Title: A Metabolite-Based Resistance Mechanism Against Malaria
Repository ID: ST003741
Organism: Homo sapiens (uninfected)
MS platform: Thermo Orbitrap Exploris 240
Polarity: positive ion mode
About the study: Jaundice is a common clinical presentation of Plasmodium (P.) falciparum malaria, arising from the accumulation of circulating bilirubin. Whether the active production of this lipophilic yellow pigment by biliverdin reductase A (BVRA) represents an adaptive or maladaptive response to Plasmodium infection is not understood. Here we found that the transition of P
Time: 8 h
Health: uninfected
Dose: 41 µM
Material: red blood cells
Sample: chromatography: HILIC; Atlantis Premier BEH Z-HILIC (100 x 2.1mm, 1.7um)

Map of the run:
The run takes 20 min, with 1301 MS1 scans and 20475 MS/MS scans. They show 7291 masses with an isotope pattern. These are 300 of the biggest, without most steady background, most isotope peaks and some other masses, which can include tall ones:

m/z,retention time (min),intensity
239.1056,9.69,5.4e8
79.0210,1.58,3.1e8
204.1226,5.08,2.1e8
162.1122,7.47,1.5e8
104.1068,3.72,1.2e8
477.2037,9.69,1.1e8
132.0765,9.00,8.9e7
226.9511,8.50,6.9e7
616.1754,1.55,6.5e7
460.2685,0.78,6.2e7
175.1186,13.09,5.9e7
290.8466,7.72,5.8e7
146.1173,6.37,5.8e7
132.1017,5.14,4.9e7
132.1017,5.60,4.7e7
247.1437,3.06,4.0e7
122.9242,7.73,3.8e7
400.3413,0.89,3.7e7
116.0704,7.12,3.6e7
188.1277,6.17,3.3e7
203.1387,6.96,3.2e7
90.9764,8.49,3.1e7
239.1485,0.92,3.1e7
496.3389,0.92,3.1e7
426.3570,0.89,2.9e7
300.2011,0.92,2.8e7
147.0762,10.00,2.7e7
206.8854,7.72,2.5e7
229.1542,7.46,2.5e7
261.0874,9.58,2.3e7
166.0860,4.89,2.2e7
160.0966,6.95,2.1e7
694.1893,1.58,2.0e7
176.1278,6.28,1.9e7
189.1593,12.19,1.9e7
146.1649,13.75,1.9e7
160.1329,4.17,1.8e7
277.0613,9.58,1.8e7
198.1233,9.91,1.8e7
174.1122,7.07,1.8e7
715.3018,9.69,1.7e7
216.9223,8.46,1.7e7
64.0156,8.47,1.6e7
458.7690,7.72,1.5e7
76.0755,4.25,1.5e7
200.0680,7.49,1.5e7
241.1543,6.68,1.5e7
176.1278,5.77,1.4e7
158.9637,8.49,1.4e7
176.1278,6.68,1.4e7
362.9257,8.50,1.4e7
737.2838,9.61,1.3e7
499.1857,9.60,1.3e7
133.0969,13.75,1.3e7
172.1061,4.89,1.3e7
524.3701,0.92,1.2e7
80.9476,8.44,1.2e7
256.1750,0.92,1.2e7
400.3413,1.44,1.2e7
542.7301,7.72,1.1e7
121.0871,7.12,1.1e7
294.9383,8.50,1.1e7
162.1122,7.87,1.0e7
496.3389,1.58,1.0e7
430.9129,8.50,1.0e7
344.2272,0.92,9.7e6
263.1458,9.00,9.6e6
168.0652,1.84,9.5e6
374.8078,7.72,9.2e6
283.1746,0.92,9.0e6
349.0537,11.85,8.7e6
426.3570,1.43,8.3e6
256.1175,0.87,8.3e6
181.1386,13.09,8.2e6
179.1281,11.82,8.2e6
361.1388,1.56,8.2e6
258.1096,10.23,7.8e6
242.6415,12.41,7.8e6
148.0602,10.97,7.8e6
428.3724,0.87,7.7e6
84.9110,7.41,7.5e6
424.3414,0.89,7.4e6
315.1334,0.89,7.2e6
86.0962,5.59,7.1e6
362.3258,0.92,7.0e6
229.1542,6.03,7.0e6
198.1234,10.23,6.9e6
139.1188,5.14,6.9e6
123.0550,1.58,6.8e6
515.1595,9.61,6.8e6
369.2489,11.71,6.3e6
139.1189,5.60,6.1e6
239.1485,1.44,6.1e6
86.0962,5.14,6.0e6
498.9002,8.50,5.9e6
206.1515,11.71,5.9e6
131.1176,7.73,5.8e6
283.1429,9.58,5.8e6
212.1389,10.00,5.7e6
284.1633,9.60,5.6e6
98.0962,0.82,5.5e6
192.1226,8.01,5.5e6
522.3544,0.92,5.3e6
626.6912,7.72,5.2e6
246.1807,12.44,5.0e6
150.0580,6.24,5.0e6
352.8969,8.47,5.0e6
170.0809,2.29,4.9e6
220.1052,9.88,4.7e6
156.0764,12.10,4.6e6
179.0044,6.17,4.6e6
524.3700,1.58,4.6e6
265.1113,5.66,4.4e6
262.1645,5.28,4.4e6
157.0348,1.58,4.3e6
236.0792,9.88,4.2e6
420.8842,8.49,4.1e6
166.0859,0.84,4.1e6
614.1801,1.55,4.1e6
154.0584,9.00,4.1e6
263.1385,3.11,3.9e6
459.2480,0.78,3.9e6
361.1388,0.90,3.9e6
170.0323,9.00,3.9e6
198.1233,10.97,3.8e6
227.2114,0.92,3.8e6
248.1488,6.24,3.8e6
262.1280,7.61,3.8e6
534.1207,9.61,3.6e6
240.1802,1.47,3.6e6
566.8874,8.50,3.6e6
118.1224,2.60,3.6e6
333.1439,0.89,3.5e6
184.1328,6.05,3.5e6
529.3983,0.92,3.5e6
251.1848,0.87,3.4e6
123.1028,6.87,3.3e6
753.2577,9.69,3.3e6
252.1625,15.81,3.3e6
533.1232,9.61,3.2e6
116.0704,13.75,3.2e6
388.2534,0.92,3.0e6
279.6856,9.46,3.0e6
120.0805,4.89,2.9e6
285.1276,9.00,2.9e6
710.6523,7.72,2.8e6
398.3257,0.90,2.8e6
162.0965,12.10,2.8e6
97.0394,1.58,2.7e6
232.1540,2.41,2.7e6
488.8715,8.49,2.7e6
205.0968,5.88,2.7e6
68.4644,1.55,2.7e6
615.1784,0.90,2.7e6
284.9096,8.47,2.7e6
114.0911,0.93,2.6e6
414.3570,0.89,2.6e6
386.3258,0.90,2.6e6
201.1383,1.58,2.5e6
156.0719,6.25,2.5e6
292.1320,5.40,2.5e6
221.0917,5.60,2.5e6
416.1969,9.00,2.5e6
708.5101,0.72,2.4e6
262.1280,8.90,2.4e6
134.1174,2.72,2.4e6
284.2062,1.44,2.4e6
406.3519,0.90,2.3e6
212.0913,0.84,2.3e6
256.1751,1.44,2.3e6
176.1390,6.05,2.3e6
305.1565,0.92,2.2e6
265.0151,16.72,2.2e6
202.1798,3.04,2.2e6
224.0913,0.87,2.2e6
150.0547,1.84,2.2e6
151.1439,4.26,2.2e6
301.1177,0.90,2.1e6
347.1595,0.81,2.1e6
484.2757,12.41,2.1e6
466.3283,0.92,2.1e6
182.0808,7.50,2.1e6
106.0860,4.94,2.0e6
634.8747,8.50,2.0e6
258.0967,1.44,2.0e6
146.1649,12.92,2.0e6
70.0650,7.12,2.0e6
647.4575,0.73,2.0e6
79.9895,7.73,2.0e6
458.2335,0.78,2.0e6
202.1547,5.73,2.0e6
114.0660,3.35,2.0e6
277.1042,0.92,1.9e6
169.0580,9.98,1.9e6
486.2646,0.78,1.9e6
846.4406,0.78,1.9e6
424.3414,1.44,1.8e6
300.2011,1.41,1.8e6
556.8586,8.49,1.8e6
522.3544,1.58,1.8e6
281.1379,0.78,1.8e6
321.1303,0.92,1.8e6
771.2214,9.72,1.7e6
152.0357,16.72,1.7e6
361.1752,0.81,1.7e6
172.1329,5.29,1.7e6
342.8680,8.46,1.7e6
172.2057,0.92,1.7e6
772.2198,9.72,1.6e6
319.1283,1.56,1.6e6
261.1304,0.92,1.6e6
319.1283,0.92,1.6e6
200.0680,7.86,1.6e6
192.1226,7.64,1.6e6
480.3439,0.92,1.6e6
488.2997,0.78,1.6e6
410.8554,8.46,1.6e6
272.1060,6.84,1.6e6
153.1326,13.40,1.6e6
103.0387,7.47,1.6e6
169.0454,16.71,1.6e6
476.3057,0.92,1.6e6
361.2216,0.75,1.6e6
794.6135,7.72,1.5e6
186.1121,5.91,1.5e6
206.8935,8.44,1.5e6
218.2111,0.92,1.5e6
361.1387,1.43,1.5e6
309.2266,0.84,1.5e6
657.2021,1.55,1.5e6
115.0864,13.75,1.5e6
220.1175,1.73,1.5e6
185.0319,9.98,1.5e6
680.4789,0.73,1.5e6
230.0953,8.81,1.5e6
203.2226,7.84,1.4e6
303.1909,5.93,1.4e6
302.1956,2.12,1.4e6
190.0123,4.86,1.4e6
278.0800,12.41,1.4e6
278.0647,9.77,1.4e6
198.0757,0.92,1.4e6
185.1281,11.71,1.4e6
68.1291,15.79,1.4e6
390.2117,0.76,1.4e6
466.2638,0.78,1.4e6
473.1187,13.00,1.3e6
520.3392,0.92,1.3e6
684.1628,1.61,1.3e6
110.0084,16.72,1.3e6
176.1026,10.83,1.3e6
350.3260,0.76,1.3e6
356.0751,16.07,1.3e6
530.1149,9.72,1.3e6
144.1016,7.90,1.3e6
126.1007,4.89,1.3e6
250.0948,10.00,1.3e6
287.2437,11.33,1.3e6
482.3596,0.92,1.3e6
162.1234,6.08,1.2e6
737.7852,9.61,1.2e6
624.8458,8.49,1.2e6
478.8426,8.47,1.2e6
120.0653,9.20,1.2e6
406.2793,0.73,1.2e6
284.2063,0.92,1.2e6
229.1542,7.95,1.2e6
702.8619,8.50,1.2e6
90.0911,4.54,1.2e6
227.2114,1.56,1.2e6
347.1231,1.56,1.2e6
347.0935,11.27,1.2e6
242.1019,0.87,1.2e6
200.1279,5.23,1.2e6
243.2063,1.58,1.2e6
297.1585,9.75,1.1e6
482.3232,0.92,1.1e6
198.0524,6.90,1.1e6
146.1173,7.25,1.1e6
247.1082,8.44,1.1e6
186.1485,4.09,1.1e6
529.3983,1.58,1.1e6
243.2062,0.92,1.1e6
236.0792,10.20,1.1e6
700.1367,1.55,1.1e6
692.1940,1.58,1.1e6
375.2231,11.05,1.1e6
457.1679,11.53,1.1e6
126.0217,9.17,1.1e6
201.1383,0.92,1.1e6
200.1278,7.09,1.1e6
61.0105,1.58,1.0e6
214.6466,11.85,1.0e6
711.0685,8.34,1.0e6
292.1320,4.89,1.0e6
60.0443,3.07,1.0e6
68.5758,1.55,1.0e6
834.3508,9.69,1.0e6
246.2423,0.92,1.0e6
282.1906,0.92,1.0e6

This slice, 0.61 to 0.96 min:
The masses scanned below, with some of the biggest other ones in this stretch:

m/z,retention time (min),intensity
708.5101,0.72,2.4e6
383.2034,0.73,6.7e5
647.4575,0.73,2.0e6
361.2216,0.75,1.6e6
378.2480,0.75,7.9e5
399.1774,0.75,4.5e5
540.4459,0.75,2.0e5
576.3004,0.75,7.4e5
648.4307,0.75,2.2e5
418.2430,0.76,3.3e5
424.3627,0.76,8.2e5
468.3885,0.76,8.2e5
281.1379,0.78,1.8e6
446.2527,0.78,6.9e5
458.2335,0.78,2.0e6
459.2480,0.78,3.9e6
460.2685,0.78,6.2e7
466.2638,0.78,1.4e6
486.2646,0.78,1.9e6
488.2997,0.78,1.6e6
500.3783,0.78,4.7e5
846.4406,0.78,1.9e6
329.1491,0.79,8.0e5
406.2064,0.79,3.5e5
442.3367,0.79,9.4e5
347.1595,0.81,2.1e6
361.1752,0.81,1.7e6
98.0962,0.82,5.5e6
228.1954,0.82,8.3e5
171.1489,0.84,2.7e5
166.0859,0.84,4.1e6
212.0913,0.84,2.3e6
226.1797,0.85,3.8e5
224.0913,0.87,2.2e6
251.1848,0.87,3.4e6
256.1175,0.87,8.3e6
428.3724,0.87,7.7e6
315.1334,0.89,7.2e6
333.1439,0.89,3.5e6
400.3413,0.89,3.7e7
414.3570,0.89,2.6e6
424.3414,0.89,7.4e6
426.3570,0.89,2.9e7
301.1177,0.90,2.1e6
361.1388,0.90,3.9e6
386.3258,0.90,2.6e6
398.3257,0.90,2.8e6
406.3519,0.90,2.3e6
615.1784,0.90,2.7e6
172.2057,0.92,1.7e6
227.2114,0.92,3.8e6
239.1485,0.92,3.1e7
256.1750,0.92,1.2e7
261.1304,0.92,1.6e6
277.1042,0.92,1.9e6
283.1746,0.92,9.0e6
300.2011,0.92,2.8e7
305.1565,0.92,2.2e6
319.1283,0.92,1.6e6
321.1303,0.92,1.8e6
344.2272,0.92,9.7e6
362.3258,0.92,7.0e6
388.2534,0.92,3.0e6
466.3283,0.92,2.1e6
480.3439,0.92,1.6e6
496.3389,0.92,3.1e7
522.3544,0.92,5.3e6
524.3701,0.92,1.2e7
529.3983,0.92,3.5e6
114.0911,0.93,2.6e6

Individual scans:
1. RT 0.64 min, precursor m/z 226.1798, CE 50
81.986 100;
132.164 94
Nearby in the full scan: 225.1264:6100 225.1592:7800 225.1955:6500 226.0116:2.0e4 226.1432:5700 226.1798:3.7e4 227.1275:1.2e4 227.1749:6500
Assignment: Ion formula C13H24NO2+; adduct and structure open. This scan alone may not settle the call. Much of the strong signal is not assigned to this ion.

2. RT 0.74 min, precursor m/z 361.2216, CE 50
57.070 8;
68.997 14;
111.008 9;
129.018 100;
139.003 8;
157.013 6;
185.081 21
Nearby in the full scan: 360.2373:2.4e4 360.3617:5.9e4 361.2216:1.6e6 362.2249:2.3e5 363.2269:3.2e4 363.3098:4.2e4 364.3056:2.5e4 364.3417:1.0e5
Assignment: Level 2: Tributyl citrate | C18H32O7 | [M+H]+ | CCCCOC(=O)CC(O)(CC(=O)OCCCC)C(=O)OCCCC. Class: Carboxylic acids and derivatives.

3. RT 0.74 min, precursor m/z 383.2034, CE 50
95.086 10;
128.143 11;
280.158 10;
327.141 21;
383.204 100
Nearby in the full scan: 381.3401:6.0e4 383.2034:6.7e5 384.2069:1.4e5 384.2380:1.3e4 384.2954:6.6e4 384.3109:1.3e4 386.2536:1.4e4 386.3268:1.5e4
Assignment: Appears at about the same time as scan 2, and together they fit one molecule, C18H32O7, as [M+H]+ there and [M+Na]+ here. Fragments: 327.141 C14H24NaO7+, 95.086 C7H11+. [M+Na]+ of C18H32O7; best candidate, uncertain: Tributyl citrate, CCCCOC(=O)CC(O)(CC(=O)OCCCC)C(=O)OCCCC. (p = 0.54).
Structure candidates for C18H32O7 [M+Na]+, most likely first:
  Tributyl citrate, CCCCOC(=O)CC(O)(CC(=O)OCCCC)C(=O)OCCCC 0.54
  not listed 0.46

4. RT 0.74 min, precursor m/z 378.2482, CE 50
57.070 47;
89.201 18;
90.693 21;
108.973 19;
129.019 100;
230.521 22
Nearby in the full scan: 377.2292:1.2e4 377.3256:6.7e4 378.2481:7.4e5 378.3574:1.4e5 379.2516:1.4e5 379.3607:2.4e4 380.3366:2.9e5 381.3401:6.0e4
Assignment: Comes out with scan 2, and together they fit one molecule, C18H32O7, as [M+H]+ there and [M+NH4]+ here. The ion is then C18H36NO7+.

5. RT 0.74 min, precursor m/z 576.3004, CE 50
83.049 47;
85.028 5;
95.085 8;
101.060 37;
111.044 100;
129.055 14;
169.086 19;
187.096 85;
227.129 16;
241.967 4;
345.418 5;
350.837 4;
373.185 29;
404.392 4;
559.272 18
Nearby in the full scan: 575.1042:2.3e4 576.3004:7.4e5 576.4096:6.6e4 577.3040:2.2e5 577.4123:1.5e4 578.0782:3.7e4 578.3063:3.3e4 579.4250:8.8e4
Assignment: C27H46NO12+; most likely C27H42O12 as [M+NH4]+. No structure assigned. (p = 0.89)

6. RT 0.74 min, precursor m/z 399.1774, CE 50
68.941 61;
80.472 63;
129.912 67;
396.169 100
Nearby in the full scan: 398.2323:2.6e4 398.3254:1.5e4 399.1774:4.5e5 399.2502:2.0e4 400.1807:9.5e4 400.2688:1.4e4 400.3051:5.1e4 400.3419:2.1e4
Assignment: Comes out with scan 2, and together they fit one molecule, C18H32O7, as [M+H]+ there and [M+K]+ here. So this ion is probably C18H32KO7+.

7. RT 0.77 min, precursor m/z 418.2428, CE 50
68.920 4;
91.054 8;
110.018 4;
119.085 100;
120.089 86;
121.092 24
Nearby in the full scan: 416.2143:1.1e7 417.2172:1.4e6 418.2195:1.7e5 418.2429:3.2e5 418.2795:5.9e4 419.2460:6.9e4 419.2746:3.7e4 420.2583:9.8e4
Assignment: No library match. Formula: undetermined.

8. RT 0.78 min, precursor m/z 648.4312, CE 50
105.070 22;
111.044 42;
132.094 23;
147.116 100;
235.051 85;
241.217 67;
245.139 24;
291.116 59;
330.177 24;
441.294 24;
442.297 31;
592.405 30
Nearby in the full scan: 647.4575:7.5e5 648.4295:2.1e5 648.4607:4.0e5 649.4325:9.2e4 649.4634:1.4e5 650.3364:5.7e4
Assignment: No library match. Formula: undetermined. The spectrum may be mixed.

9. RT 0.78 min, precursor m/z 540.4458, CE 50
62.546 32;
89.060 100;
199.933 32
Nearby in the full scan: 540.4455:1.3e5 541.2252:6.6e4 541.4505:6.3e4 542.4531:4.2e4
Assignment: Ion formula probably C28H62NO8+. This scan alone may not settle the call. (p = 0.72).
Structure candidates for C28H58O8 [M+NH4]+, most likely first:
  CCCCCCCCCCCCCCOCCOCCOCCOCCOCCOCCOCCO 0.17
  not listed 0.83

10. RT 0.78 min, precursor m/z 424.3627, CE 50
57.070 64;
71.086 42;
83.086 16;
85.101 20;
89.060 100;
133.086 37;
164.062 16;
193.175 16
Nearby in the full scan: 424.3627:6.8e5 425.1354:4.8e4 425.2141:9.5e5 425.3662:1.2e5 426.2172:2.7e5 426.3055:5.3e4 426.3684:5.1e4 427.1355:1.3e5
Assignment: Assigned ions: 71.086 C5H11+, 57.070 C4H9+. Tentatively Laureth-5, CCCCCCCCCCCCOCCOCCOCCOCCOCCO or a related isomer (C22H46O6, [M+NH4]+). (p = 0.66) Class: Organooxygen compounds.

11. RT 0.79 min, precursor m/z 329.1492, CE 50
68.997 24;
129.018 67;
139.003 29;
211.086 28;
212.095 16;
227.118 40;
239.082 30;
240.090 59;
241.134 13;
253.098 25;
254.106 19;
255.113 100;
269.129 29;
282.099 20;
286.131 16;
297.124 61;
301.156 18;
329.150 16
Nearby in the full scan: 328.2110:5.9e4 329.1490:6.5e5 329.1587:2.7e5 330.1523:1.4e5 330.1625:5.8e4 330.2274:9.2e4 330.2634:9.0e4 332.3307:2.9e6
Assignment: C18H21N2O4+; most likely C18H20N2O4 as [M+H]+. No structure assigned. (p = 0.83).
Structure candidates for C18H20N2O4 [M+H]+, most likely first:
  C=CC1=C(C)C(=O)NC1=Cc1[nH]c(C=O)c(CCC(=O)OC)c1C 0.13
  CCC1=C2CCc3c([nH]c(C=O)c3CCC(=O)OC)C=C2NC1=O 0.06
  C=CC1=C(C)C(=Cc2[nH]c(C=O)c(CCC(=O)OC)c2C)NC1=O 0.05
  not listed 0.76

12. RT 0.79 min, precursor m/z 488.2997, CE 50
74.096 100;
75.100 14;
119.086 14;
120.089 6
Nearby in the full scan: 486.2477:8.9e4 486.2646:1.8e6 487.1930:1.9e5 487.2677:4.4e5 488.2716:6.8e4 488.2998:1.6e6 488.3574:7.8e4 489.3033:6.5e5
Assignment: Ion formula probably C28H42NO6+. This scan alone may not settle the call. (p = 0.79)

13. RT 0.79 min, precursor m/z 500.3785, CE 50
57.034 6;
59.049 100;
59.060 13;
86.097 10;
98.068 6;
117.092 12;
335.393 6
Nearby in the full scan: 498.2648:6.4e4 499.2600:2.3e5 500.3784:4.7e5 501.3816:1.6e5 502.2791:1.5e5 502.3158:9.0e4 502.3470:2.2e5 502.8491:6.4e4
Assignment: [M+NH4]+ of C24H50O9; best candidate, uncertain: PPG (8), CC(O)COC(C)COC(C)COC(C)COC(C)COC(C)COC(C)COC(C)CO. (p = 0.57). Class: Organooxygen compounds.
Structure candidates for C24H50O9 [M+NH4]+, most likely first:
  PPG (8), CC(O)COC(C)COC(C)COC(C)COC(C)COC(C)COC(C)COC(C)CO 0.57
  not listed 0.43

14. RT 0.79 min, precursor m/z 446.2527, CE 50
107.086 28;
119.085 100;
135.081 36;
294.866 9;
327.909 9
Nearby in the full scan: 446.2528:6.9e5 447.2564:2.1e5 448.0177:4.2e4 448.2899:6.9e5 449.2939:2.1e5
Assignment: C25H36NO6+; most likely C25H32O6 as [M+NH4]+. No structure assigned. (p = 0.88).
Structure candidates for C25H32O6 [M+NH4]+, most likely first:
  Cc1ccc(C2OC(C(O)CO)C3OC(c4ccc(C)c(C)c4)OC(C)C3O2)cc1C 0.13
  Cc1ccc(C2OC3COC(c4ccc(C(C)C)cc4)OC3C(C(O)CO)O2)cc1C 0.09
  Cc1ccc(C2OCC3OC(c4ccc(C(C)C)cc4)OC(C(O)CO)C3O2)cc1C 0.05
  not listed 0.73

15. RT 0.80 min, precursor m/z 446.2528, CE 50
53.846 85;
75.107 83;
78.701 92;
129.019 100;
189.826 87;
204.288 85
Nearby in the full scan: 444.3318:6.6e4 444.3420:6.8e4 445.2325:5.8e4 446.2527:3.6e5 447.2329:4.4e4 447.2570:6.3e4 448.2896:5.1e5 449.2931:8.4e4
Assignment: Ion formula C25H36NO6+; adduct and structure open. This scan alone may not settle the call. Much of the strong signal is not assigned to this ion.

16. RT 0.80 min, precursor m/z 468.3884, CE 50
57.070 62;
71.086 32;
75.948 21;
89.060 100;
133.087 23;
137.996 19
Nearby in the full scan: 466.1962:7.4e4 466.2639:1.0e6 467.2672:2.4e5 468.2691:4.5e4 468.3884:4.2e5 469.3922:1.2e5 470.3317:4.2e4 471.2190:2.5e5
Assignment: Fragment formulas: 71.086 C5H11+, 57.070 C4H9+. Tentatively Hexaethylene glycol monododecyl ether, CCCCCCCCCCCCOCCOCCOCCOCCOCCOCCO or a related isomer (C24H50O7, [M+NH4]+). (p = 0.57) Class: Organooxygen compounds.

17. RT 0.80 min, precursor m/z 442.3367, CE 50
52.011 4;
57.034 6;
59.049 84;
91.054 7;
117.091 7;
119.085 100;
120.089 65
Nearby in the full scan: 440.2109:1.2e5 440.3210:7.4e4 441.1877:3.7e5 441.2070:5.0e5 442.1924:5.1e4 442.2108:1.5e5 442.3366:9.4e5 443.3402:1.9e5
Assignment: Assigned product ions: 119.085 C9H11+, 117.091 C6H13O2+, 91.054 C7H7+, 59.049 C3H7O+. [M+NH4]+ of C21H44O8; best candidate, uncertain: PPG (7), CC(O)COC(C)COC(C)COC(C)COC(C)COC(C)COC(C)CO. (p = 0.57).
Structure candidates for C21H44O8 [M+NH4]+, most likely first:
  PPG (7), CC(O)COC(C)COC(C)COC(C)COC(C)COC(C)COC(C)CO 0.57
  not listed 0.43

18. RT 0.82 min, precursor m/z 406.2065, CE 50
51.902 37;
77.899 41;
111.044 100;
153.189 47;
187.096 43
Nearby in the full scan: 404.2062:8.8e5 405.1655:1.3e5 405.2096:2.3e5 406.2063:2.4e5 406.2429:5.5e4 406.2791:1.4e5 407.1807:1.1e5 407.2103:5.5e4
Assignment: Ion formula probably C18H32NO9+. (p = 0.51)

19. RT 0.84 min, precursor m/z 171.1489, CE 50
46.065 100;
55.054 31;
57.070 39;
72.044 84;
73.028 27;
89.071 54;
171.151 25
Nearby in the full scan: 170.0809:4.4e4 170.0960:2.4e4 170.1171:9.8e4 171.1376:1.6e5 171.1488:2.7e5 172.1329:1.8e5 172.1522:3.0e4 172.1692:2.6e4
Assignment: Assigned ions: 89.071 C3H9N2O+, 72.044 C3H6NO+, 46.065 C2H8N+. C9H19N2O+; most likely C9H18N2O as [M+H]+. No structure assigned. (p = 0.97). Class: Organic carbonic acids and derivatives.
Structure candidates for C9H18N2O [M+H]+, most likely first:
  3-Cyclohexyl-1,1-dimethylurea, CN(C)C(=O)NC1CCCCC1 0.19
  not listed 0.81

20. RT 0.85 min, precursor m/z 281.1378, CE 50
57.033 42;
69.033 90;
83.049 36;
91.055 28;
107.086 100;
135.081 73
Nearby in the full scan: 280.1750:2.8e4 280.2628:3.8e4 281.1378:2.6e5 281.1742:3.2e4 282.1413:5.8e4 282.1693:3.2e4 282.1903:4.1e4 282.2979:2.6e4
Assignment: Fragment formulas: 135.081 C9H11O+, 107.086 C8H11+, 91.055 C7H7+, 83.049 C5H7O+, 69.033 C4H5O+, 57.033 C3H5O+. Ion formula C15H21O5+; adduct and structure open. (p = 0.99)

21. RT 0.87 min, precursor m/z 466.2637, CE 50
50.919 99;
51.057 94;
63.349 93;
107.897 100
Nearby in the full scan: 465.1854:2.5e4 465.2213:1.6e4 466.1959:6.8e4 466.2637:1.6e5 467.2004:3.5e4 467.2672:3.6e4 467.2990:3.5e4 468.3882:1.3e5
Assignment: Ion formula C21H40NO10+; adduct and structure open. This scan alone may not settle the call. Much of the strong signal is not assigned to this ion.

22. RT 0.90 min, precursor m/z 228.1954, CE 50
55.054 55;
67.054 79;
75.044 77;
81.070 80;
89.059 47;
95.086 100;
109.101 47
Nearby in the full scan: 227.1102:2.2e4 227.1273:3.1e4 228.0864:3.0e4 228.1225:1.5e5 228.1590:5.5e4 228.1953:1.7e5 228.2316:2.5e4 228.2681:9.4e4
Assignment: Ion formula C13H26NO2+; adduct and structure open. (p = 1.00)

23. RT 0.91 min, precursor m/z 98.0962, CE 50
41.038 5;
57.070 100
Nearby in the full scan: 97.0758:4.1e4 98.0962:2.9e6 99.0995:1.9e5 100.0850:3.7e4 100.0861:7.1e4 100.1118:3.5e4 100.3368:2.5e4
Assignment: Ion formula C6H12N+; adduct and structure open. (p = 0.99)

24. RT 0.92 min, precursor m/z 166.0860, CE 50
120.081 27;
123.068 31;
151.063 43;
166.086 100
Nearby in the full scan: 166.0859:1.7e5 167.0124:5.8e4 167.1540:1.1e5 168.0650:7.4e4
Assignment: C9H12NO2+; most likely C9H11NO2 as [M+H]+. No structure assigned. (p = 0.91)

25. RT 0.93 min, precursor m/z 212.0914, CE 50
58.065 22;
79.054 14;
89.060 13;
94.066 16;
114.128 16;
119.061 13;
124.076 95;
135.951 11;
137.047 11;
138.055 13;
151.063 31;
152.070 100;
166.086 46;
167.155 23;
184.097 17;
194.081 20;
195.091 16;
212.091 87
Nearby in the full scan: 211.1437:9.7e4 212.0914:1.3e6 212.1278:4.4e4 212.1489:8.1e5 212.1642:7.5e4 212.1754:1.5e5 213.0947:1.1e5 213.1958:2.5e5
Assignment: Fragments: 152.070 C8H10NO2+, 124.076 C7H10NO+. Ion formula C10H14NO4+; adduct and structure open. (p = 1.00)

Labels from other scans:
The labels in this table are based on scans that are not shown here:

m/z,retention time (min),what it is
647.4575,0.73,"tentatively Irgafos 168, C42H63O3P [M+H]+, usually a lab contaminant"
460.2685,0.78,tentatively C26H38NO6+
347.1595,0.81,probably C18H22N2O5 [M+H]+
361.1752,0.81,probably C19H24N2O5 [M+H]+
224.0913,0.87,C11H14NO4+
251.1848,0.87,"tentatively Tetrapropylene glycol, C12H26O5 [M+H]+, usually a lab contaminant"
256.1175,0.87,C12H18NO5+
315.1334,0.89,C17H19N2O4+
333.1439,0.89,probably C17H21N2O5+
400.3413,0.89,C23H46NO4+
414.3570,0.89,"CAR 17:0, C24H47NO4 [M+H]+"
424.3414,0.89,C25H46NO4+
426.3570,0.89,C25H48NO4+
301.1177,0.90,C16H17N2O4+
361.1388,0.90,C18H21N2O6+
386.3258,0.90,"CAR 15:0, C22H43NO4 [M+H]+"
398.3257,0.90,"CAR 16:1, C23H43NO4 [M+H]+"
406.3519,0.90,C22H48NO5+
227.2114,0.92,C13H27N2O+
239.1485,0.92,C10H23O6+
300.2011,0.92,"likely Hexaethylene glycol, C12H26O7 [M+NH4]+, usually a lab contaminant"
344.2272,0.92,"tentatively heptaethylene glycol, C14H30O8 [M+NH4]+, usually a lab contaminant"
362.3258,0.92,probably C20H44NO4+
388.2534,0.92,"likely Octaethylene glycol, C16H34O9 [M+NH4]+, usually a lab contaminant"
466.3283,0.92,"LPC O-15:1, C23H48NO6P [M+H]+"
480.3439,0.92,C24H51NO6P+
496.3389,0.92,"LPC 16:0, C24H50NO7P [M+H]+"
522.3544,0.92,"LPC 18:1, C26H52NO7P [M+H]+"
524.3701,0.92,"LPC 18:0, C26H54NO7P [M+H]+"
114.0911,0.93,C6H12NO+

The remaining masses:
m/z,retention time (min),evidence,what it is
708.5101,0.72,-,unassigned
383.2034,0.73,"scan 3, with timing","probably [M+Na]+ of the molecule that gives 361.2216 (putatively Tributyl citrate), usually a lab contaminant"
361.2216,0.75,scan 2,"putatively Tributyl citrate, C18H32O7 [M+H]+, usually a lab contaminant"
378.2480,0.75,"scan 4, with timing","probably [M+NH4]+ of the molecule that gives 361.2216 (putatively Tributyl citrate), usually a lab contaminant"
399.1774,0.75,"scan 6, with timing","probably [M+K]+ of the molecule that gives 361.2216 (putatively Tributyl citrate), usually a lab contaminant"
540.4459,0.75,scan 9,tentatively C28H62NO8+
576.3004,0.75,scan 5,probably C27H42O12 [M+NH4]+
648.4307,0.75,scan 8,unassigned
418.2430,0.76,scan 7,unassigned
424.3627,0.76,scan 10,"tentatively Laureth-5 or an isomer, C22H46O6 [M+NH4]+, usually a lab contaminant"
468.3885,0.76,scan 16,"tentatively Hexaethylene glycol monododecyl ether or an isomer, C24H50O7 [M+NH4]+, usually a lab contaminant"
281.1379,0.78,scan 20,C15H21O5+
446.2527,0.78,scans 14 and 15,probably C25H32O6 [M+NH4]+
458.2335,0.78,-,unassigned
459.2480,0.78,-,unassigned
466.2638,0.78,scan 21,probably C21H40NO10+ (the spectrum may be mixed)
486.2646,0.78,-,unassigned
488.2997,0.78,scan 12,tentatively C28H42NO6+
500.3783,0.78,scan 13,"tentatively PPG (8), C24H50O9 [M+NH4]+, usually a lab contaminant"
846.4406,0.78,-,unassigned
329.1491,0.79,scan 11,probably C18H20N2O4 [M+H]+
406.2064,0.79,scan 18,tentatively C18H32NO9+
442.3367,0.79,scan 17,"tentatively PPG (7), C21H44O8 [M+NH4]+, usually a lab contaminant"
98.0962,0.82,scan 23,C6H12N+
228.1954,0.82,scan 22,C13H26NO2+
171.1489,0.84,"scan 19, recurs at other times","probably C9H18N2O [M+H]+ (perhaps background, or a peak's tail)"
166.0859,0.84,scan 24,probably C9H11NO2 [M+H]+
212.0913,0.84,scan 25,C10H14NO4+
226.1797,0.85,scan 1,probably C13H24NO2+ (the spectrum may be mixed)
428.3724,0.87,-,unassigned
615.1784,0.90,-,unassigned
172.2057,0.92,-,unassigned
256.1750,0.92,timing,probably [M+NH4]+ of the molecule that gives 239.1485 (C10H22O6)
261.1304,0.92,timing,probably [M+Na]+ of the molecule that gives 239.1485 (C10H22O6)
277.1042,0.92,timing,probably [M+K]+ of the molecule that gives 239.1485 (C10H22O6)
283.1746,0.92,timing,"probably [M+H]+ of the molecule that gives 300.2011 (likely Hexaethylene glycol), usually a lab contaminant"
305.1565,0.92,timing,"probably [M+Na]+ of the molecule that gives 300.2011 (likely Hexaethylene glycol), usually a lab contaminant"
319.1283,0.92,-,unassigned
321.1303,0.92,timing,"probably [M+K]+ of the molecule that gives 300.2011 (likely Hexaethylene glycol), usually a lab contaminant"
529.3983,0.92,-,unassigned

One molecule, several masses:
- At 0.75 min, 4 masses probably come from one molecule, putatively Tributyl citrate (C18H32O7), usually a lab contaminant: 361.2216 [M+H]+, 383.2034 [M+Na]+, 378.2480 [M+NH4]+ and 399.1774 [M+K]+.
- At 0.92 min, 4 masses probably come from one molecule, likely Hexaethylene glycol (C12H26O7), usually a lab contaminant: 300.2011 [M+NH4]+, 283.1746 [M+H]+, 305.1565 [M+Na]+ and 321.1303 [M+K]+.
- At 0.92 min, 4 masses probably come from one molecule, C10H22O6: 239.1485 [M+H]+, 261.1304 [M+Na]+, 256.1750 [M+NH4]+ and 277.1042 [M+K]+.